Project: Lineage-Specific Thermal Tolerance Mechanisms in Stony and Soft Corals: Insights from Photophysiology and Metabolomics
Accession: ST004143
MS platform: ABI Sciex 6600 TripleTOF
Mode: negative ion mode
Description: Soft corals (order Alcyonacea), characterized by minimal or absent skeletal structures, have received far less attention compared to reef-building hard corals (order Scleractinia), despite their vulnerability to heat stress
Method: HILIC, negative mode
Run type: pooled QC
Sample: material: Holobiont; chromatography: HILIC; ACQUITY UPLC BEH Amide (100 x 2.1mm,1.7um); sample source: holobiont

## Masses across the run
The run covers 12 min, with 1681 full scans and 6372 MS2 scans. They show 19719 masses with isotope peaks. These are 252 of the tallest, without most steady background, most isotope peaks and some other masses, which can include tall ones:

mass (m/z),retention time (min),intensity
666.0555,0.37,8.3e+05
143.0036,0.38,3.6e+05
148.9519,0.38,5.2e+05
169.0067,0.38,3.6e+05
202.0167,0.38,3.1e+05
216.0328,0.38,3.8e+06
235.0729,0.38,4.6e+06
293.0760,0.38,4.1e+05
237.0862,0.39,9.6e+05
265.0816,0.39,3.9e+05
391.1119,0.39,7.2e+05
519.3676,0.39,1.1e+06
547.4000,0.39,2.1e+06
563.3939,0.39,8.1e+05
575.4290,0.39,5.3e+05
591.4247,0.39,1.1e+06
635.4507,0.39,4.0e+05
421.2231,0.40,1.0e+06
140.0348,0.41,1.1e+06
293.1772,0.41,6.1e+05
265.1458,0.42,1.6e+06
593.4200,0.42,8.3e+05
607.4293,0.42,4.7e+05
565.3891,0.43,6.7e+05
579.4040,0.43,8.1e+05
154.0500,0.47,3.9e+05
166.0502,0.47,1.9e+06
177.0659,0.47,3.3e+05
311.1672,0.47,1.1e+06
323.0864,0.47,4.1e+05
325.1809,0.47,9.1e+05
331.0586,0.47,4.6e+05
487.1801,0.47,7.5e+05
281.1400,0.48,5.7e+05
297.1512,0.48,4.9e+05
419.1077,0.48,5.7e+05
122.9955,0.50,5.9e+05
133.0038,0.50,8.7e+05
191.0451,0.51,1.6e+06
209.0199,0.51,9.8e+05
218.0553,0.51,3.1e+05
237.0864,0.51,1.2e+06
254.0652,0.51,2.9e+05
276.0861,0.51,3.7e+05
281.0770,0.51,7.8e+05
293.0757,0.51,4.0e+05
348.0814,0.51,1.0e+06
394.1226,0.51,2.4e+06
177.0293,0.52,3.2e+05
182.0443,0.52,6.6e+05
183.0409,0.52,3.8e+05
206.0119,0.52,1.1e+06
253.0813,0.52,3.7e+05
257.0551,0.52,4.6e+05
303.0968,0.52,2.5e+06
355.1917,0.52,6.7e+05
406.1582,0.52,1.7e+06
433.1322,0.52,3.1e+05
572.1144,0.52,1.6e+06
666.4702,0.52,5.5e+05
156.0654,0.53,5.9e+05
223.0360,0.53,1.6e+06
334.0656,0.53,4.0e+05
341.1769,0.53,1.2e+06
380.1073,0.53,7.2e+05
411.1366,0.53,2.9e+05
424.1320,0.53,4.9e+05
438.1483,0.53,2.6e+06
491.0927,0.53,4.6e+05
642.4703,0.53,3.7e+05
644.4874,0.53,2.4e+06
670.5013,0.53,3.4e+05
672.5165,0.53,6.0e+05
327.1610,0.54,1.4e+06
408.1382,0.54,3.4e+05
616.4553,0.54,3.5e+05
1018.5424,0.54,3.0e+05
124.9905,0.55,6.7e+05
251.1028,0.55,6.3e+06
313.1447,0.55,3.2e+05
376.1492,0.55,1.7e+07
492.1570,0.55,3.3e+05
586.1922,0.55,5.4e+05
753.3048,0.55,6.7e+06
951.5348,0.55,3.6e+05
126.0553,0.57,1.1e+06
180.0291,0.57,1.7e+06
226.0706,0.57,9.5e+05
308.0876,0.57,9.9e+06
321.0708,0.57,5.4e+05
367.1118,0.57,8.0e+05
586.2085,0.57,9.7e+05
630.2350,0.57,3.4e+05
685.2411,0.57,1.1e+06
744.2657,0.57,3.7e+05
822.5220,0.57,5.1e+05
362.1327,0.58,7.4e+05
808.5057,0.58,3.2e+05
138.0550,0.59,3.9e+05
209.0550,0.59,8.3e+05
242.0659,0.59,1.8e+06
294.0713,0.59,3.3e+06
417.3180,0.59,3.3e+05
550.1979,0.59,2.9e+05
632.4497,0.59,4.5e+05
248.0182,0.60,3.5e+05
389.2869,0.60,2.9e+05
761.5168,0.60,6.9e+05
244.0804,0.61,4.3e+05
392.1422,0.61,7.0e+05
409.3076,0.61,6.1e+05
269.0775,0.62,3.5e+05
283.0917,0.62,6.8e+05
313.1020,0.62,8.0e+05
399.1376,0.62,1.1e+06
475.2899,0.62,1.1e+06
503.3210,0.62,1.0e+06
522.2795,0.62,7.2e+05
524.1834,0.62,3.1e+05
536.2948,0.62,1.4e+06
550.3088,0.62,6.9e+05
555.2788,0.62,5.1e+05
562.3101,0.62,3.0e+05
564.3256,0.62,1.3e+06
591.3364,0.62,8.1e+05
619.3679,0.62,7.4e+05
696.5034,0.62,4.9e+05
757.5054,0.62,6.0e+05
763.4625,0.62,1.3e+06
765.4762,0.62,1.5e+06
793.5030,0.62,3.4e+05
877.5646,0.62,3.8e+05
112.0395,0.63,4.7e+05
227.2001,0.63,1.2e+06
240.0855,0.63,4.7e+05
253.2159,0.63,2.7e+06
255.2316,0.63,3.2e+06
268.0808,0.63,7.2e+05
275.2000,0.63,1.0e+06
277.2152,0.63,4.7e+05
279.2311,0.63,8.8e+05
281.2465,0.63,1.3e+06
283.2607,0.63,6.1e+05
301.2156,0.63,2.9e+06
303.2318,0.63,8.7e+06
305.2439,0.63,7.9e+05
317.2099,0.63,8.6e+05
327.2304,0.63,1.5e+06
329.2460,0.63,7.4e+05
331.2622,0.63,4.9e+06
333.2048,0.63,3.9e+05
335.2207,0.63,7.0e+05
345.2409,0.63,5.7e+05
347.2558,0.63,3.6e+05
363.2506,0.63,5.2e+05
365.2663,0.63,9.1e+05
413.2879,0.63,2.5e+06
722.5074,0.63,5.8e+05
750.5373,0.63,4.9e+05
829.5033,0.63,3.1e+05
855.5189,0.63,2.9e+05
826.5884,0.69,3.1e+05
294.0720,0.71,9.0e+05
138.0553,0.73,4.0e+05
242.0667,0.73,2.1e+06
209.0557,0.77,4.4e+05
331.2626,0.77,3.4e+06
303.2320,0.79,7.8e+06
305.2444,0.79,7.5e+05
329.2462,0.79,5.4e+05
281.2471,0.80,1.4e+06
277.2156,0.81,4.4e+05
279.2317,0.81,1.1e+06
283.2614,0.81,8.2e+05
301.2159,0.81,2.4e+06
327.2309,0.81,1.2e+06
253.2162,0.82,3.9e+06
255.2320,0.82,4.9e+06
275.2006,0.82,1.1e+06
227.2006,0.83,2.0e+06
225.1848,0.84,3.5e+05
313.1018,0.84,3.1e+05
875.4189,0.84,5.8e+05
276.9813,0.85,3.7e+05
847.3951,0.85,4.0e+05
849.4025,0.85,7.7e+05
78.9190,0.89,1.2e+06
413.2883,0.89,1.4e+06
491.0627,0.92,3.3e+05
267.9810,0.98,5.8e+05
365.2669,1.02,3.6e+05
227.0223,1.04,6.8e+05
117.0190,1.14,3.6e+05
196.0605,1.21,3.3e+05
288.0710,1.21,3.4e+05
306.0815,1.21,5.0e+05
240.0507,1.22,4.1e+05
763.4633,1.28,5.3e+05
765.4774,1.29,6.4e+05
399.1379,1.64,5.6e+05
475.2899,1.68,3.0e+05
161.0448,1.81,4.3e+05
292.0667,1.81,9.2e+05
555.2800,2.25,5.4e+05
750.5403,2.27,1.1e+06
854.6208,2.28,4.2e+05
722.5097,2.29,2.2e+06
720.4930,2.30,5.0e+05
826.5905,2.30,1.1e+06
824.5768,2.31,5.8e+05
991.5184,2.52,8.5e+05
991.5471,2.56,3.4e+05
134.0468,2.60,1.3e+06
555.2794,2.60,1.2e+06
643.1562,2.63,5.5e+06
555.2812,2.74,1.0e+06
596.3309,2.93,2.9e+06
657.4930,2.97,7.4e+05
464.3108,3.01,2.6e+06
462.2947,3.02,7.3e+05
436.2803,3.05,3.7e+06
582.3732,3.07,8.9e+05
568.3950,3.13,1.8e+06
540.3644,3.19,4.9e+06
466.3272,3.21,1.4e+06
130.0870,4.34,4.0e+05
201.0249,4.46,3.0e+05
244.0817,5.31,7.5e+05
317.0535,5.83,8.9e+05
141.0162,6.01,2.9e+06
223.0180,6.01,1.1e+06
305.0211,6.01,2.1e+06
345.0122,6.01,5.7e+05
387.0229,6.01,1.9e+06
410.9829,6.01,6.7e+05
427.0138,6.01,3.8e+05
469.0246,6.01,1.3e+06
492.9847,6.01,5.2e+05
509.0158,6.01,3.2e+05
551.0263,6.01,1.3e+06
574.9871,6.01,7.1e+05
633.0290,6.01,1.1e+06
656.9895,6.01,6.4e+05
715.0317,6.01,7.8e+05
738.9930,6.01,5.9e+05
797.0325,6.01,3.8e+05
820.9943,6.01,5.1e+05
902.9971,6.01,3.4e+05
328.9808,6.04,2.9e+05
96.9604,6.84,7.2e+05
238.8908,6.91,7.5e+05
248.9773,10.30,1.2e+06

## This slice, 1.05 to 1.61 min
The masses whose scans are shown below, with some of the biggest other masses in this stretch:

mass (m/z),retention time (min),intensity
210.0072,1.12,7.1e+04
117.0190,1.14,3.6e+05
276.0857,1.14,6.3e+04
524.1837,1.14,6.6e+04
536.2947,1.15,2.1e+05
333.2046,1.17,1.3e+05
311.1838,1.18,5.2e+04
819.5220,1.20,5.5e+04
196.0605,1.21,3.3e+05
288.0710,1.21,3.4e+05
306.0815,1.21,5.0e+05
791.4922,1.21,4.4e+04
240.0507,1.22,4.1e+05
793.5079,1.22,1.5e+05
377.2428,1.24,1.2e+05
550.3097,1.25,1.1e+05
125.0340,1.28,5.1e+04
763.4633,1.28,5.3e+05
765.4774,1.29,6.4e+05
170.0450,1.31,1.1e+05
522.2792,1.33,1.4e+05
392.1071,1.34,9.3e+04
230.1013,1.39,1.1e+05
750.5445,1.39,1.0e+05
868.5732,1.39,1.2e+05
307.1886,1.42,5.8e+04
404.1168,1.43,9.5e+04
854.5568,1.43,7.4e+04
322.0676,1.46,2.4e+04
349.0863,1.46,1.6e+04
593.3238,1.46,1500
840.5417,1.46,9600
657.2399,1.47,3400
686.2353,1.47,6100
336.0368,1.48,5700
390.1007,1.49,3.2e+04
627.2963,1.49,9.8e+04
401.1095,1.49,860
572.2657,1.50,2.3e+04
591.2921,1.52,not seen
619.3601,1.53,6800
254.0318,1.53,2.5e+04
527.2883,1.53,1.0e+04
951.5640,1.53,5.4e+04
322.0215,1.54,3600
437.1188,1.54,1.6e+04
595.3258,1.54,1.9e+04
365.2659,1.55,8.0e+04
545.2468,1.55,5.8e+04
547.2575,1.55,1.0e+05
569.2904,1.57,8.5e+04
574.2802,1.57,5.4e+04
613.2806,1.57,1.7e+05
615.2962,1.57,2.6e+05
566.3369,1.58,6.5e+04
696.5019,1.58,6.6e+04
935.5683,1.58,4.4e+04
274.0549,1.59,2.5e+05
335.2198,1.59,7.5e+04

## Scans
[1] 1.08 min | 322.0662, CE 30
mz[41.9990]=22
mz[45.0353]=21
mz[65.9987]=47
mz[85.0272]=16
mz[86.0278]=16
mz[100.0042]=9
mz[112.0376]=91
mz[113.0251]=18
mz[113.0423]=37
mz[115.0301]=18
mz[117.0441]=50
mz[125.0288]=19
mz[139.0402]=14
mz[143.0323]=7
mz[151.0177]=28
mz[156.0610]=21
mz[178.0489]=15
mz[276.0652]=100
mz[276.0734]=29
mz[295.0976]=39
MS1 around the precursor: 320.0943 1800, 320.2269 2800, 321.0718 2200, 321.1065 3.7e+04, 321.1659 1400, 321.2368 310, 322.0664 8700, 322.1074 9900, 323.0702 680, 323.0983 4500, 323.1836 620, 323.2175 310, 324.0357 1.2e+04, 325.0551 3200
Low-mass fragments fit 113.0251 C5H5O3-, 100.0042 C3H2NO3-, 45.0353 C2H5O-. Possible markers: 113.0251 (hexuronic acid or hexose fragment). No confident formula. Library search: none. The spectrum may be mixed.

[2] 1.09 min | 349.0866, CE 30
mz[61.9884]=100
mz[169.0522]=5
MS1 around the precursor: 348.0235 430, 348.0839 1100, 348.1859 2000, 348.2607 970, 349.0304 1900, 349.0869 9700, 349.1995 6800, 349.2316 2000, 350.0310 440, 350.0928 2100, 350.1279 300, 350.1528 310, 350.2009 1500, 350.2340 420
Formula candidates: C16H17N2O5S- 0.23. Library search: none. The spectrum may be mixed.

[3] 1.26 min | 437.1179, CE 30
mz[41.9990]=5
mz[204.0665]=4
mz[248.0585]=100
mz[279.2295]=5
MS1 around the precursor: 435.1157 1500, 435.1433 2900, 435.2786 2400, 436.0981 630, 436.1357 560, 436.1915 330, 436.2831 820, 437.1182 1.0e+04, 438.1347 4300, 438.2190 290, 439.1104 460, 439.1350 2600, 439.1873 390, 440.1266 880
Formula candidates: C19H21N2O10- 0.36. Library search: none.

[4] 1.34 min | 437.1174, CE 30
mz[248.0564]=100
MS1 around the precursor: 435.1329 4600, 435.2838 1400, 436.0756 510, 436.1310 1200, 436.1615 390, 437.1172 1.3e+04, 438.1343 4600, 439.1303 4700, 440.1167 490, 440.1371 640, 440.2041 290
Formula candidates: C23H21N2O5S- 0.12. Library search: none.

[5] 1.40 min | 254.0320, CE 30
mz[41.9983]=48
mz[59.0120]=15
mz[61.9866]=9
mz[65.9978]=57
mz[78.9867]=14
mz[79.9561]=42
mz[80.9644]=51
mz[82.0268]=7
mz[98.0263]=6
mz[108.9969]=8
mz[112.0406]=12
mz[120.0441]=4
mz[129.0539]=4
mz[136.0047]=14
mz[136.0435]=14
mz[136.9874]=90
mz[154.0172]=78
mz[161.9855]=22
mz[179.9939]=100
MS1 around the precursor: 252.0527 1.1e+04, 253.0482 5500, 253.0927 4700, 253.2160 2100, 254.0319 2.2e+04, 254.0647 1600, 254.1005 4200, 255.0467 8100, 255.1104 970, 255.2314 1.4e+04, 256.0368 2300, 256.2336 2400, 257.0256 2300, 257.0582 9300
Low-mass fragments fit 98.0263 C4H4NO2-, 59.0120 C2H3O2-. No confident formula. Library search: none.

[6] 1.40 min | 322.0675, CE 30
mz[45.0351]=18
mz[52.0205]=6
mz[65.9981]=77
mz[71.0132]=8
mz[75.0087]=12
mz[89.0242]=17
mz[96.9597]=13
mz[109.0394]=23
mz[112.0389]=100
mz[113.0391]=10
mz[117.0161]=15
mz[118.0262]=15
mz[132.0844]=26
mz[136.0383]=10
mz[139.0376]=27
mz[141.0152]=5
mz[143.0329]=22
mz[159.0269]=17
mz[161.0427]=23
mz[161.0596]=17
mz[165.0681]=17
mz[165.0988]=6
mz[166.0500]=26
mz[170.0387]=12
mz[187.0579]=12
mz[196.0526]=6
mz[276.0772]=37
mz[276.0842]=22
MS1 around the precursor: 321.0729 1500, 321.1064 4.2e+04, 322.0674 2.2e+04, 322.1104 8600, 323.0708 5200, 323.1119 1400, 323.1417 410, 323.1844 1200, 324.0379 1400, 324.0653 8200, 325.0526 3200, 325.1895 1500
Formula candidates: C13H12N3O7- 0.51. If right, neutral C13H13N3O7, [M-H]-. If C13H12N3O7-: peaks explained: 196.0526 C11H6N3O-, 166.0500 C8H8NO3-, 165.0681 C8H9N2O2-, 161.0596 C10H9O2-, 113.0391 C9H5-, 112.0389 C5H6NO2-, 109.0394 C5H5N2O-, 89.0242 C3H5O3-, 75.0087 C2H3O3-, 71.0132 C3H3O2-, 65.9981 C3NO-, 52.0205 C3H2N-, 45.0351 C2H5O-. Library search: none.

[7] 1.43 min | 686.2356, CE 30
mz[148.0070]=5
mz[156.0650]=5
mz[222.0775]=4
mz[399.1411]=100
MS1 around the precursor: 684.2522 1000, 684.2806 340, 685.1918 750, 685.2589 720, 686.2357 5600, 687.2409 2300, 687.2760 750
Formula candidates: C34H41NO12P- 0.31. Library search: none.

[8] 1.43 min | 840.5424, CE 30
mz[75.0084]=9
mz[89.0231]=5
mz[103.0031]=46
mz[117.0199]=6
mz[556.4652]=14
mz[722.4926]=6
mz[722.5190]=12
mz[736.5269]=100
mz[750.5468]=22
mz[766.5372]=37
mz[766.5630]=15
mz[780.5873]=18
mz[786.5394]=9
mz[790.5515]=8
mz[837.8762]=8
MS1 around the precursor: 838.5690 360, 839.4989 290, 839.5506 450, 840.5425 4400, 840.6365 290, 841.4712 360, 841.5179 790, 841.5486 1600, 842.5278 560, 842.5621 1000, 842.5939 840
Losses from the precursor: C2H2O3 to 766.5372. Low-mass fragments fit 103.0031 C3H3O4-, 89.0231 C3H5O3-, 75.0084 C2H3O3-. No confident formula. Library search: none.

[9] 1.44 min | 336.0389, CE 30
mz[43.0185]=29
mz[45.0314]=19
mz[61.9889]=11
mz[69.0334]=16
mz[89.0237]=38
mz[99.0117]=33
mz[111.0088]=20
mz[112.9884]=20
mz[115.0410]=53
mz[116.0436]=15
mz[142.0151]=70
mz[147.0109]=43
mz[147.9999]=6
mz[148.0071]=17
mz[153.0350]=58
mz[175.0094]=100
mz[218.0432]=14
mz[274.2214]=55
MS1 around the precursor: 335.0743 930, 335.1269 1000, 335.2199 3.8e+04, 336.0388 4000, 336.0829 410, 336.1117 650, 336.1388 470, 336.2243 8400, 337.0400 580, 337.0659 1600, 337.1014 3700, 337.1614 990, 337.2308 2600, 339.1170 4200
Low-mass fragments fit 89.0237 C3H5O3-, 43.0185 C2H3O-. Possible markers: 89.0237 (lactate). No confident formula. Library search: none. The spectrum may be mixed.

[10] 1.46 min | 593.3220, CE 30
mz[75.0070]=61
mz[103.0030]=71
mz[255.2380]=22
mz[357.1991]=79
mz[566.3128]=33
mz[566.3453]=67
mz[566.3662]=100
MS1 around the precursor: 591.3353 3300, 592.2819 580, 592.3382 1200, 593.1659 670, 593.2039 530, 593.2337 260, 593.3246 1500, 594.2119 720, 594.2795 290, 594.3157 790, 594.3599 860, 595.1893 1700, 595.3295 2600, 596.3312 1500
Losses from the precursor: HCN to 566.3128. Low-mass fragments fit 103.0030 C3H3O4-, 75.0070 C2H3O3-. No confident formula. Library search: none. The spectrum may be mixed.

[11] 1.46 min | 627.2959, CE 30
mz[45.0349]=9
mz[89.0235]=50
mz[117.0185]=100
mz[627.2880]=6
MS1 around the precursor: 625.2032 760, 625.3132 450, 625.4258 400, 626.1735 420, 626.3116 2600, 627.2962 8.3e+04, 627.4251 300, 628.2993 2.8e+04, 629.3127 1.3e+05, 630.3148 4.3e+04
Low-mass fragments fit 89.0235 C3H5O3-, 45.0349 C2H5O-. Possible markers: 89.0235 (lactate). Formula candidates: C38H43O8- 0.29; C31H47O13- 0.16. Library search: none.

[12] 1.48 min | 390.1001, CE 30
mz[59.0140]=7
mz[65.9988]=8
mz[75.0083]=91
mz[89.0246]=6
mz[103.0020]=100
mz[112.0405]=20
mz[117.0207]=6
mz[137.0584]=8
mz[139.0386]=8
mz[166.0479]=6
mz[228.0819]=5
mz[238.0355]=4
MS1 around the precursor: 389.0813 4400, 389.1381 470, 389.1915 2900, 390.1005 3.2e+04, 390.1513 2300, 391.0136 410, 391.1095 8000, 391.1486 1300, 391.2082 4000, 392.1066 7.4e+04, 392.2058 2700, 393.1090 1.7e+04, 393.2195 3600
Low-mass fragments fit 103.0020 C3H3O4-, 75.0083 C2H3O3-, 59.0140 C2H3O2-. No confident formula. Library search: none.

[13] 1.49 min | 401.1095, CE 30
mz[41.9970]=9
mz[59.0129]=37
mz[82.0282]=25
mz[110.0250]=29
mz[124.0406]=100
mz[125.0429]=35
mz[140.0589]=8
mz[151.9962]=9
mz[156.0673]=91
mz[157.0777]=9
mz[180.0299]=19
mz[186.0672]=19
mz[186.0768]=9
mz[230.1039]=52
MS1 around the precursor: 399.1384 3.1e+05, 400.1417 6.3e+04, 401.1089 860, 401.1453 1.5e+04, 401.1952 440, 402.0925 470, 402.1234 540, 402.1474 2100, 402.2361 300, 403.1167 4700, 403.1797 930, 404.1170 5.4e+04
Best ion formula, uncertain: C13H25N2O8S2-. This ion alone may not settle the call. (p = 0.54) The spectrum may be mixed.
Annotated peaks: 41.9970 = CNO-; 59.0129 = C2H3O2-; 82.0282 = C4H4NO-; 110.0250 = C5H4NO2-; 124.0406 = C6H6NO2-; 156.0673 = C7H10NO3-; 157.0777 = C10H9N2-; 180.0299 = C8H6NO4-; 186.0768 = C8H12NO4-

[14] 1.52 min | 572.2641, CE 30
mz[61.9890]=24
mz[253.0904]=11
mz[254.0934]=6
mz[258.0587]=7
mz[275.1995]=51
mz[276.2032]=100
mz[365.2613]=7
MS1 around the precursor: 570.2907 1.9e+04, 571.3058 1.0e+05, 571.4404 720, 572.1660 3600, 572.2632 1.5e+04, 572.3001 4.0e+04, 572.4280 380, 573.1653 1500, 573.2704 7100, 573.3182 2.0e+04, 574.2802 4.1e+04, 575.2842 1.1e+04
Formula candidates: C27H43NO10P- 0.28. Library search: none. The spectrum may be mixed.

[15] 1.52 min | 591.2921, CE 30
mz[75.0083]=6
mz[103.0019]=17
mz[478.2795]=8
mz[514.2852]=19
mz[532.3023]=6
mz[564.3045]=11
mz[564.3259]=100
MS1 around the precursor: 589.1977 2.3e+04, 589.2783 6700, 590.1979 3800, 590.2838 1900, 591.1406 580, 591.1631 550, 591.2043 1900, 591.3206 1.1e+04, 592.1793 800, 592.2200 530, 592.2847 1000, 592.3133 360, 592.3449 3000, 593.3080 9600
Low-mass fragments fit 103.0019 C3H3O4-, 75.0083 C2H3O3-. No confident formula. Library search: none.

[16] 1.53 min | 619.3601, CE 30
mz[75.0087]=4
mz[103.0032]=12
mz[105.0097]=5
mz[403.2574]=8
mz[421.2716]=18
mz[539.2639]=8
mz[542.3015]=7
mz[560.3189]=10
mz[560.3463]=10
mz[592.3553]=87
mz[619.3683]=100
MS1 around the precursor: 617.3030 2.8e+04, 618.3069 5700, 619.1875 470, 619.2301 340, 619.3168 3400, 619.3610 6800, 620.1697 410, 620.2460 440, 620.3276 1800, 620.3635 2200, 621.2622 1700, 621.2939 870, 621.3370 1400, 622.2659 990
Low-mass fragments fit 103.0032 C3H3O4-, 75.0087 C2H3O3-. No confident formula. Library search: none.

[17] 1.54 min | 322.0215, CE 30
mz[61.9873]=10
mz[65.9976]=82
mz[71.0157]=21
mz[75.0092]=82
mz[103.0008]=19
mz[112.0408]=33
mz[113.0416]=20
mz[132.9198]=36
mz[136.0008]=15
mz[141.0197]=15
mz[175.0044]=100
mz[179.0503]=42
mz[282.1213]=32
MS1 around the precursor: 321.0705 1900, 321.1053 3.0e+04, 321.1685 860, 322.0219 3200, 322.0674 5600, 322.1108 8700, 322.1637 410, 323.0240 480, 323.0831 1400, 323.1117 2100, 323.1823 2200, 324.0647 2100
Best ion formula, uncertain: C8H13NNaO9S-. This ion alone may not settle the call. (p = 0.55) The spectrum may be mixed.
Annotated peaks: 71.0157 = C3H3O2-; 75.0092 = C2H3O3-; 112.0408 = C5H6NO2-; 136.0008 = C4H3NNaO3- loss of C4H10O6S; 141.0197 = C6H5O4-; 175.0044 = C4H8NaO4S- loss of C4H5NO5

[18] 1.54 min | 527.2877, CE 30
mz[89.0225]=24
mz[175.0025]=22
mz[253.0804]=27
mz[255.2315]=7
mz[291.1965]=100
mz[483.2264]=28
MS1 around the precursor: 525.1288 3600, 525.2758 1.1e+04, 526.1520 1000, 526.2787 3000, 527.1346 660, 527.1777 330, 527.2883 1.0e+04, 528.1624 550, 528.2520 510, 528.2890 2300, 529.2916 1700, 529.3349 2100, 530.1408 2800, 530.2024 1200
Best ion formula, uncertain: C27H43O10-. This ion alone may not settle the call. (p = 0.61).
Annotated peaks: 89.0225 = C3H5O3-; 255.2315 = C16H31O2-; 291.1965 = C18H27O3-; 483.2264 = C24H35O10- loss of C3H8

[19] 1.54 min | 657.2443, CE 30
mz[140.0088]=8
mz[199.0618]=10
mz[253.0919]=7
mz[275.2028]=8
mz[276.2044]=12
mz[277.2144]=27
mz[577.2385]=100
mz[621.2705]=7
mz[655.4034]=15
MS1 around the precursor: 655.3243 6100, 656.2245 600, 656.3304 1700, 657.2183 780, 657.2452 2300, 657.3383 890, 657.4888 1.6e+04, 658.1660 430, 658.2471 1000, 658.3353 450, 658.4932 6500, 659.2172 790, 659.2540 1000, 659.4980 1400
Formula candidates: C36H37N2O10- 0.09. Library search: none. The spectrum may be mixed.

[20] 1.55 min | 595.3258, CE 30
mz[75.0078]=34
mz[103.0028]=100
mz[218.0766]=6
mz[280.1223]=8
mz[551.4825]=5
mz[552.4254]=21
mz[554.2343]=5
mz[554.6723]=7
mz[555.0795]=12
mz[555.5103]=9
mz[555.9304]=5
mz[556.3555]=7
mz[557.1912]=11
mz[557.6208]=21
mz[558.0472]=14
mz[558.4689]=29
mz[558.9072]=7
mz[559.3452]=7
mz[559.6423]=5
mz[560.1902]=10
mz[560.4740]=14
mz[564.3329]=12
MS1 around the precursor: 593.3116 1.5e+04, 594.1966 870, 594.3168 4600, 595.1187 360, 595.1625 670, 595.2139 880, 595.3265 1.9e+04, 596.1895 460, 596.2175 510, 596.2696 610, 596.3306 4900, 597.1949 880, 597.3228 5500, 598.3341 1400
The ion is C28H52O11P-. This ion alone may not settle the call.

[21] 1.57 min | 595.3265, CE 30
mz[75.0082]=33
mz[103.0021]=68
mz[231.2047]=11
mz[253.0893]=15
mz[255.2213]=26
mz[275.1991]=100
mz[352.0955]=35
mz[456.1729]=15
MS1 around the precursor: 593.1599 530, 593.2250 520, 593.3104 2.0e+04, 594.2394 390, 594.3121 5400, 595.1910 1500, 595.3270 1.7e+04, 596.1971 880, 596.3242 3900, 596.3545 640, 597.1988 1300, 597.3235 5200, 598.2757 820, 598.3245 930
Best ion formula, uncertain: C28H52O11P-. This ion alone may not settle the call. (p = 0.76).
Annotated peaks: 75.0082 = C2H3O3-; 103.0021 = C3H3O4-; 253.0893 = C16H13O3-; 275.1991 = C18H27O2-

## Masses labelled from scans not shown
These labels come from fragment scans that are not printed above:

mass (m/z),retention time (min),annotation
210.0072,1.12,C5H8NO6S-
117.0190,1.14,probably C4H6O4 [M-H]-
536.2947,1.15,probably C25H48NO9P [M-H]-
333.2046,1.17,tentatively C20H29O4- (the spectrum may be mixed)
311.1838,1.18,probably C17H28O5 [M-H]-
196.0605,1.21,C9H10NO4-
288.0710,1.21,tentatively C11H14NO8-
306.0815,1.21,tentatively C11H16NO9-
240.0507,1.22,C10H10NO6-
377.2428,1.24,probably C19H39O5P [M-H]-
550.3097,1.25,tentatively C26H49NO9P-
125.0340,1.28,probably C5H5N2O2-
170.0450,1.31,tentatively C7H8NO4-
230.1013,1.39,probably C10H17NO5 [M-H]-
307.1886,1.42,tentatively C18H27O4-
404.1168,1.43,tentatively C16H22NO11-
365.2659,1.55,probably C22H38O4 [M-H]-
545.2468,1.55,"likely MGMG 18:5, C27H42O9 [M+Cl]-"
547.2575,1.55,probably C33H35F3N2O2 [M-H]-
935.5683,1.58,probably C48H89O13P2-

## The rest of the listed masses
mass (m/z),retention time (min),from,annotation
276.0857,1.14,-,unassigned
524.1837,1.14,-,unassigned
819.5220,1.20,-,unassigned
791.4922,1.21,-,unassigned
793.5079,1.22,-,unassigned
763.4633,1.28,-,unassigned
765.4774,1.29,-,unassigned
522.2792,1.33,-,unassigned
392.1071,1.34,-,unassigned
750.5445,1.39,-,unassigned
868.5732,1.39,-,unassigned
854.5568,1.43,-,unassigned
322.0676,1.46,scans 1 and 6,unassigned
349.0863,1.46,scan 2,unassigned
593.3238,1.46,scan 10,unassigned
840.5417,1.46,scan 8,unassigned
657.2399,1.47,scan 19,unassigned
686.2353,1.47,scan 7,unassigned
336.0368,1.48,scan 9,unassigned
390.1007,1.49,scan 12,unassigned
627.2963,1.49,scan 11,unassigned
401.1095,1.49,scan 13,tentatively C13H25N2O8S2- (the spectrum may be mixed)
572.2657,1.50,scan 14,unassigned
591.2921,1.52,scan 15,unassigned
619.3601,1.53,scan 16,unassigned
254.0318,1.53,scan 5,unassigned
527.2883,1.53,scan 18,tentatively C27H43O10-
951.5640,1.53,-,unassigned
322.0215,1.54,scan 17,tentatively C8H13NNaO9S- (the spectrum may be mixed)
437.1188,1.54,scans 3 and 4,unassigned
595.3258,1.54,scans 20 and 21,probably C28H52O11P-
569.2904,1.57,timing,probably [M+CH3COO]- of the molecule that gives 545.2468 (likely MGMG 18:5)
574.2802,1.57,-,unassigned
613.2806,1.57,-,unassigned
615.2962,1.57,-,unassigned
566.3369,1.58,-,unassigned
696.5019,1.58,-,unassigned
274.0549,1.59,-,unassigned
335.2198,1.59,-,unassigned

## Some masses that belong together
- At 1.55 min, 2 masses probably come from one molecule, likely MGMG 18:5 (C27H42O9): 545.2468 [M+Cl]- and 569.2904 [M+CH3COO]-.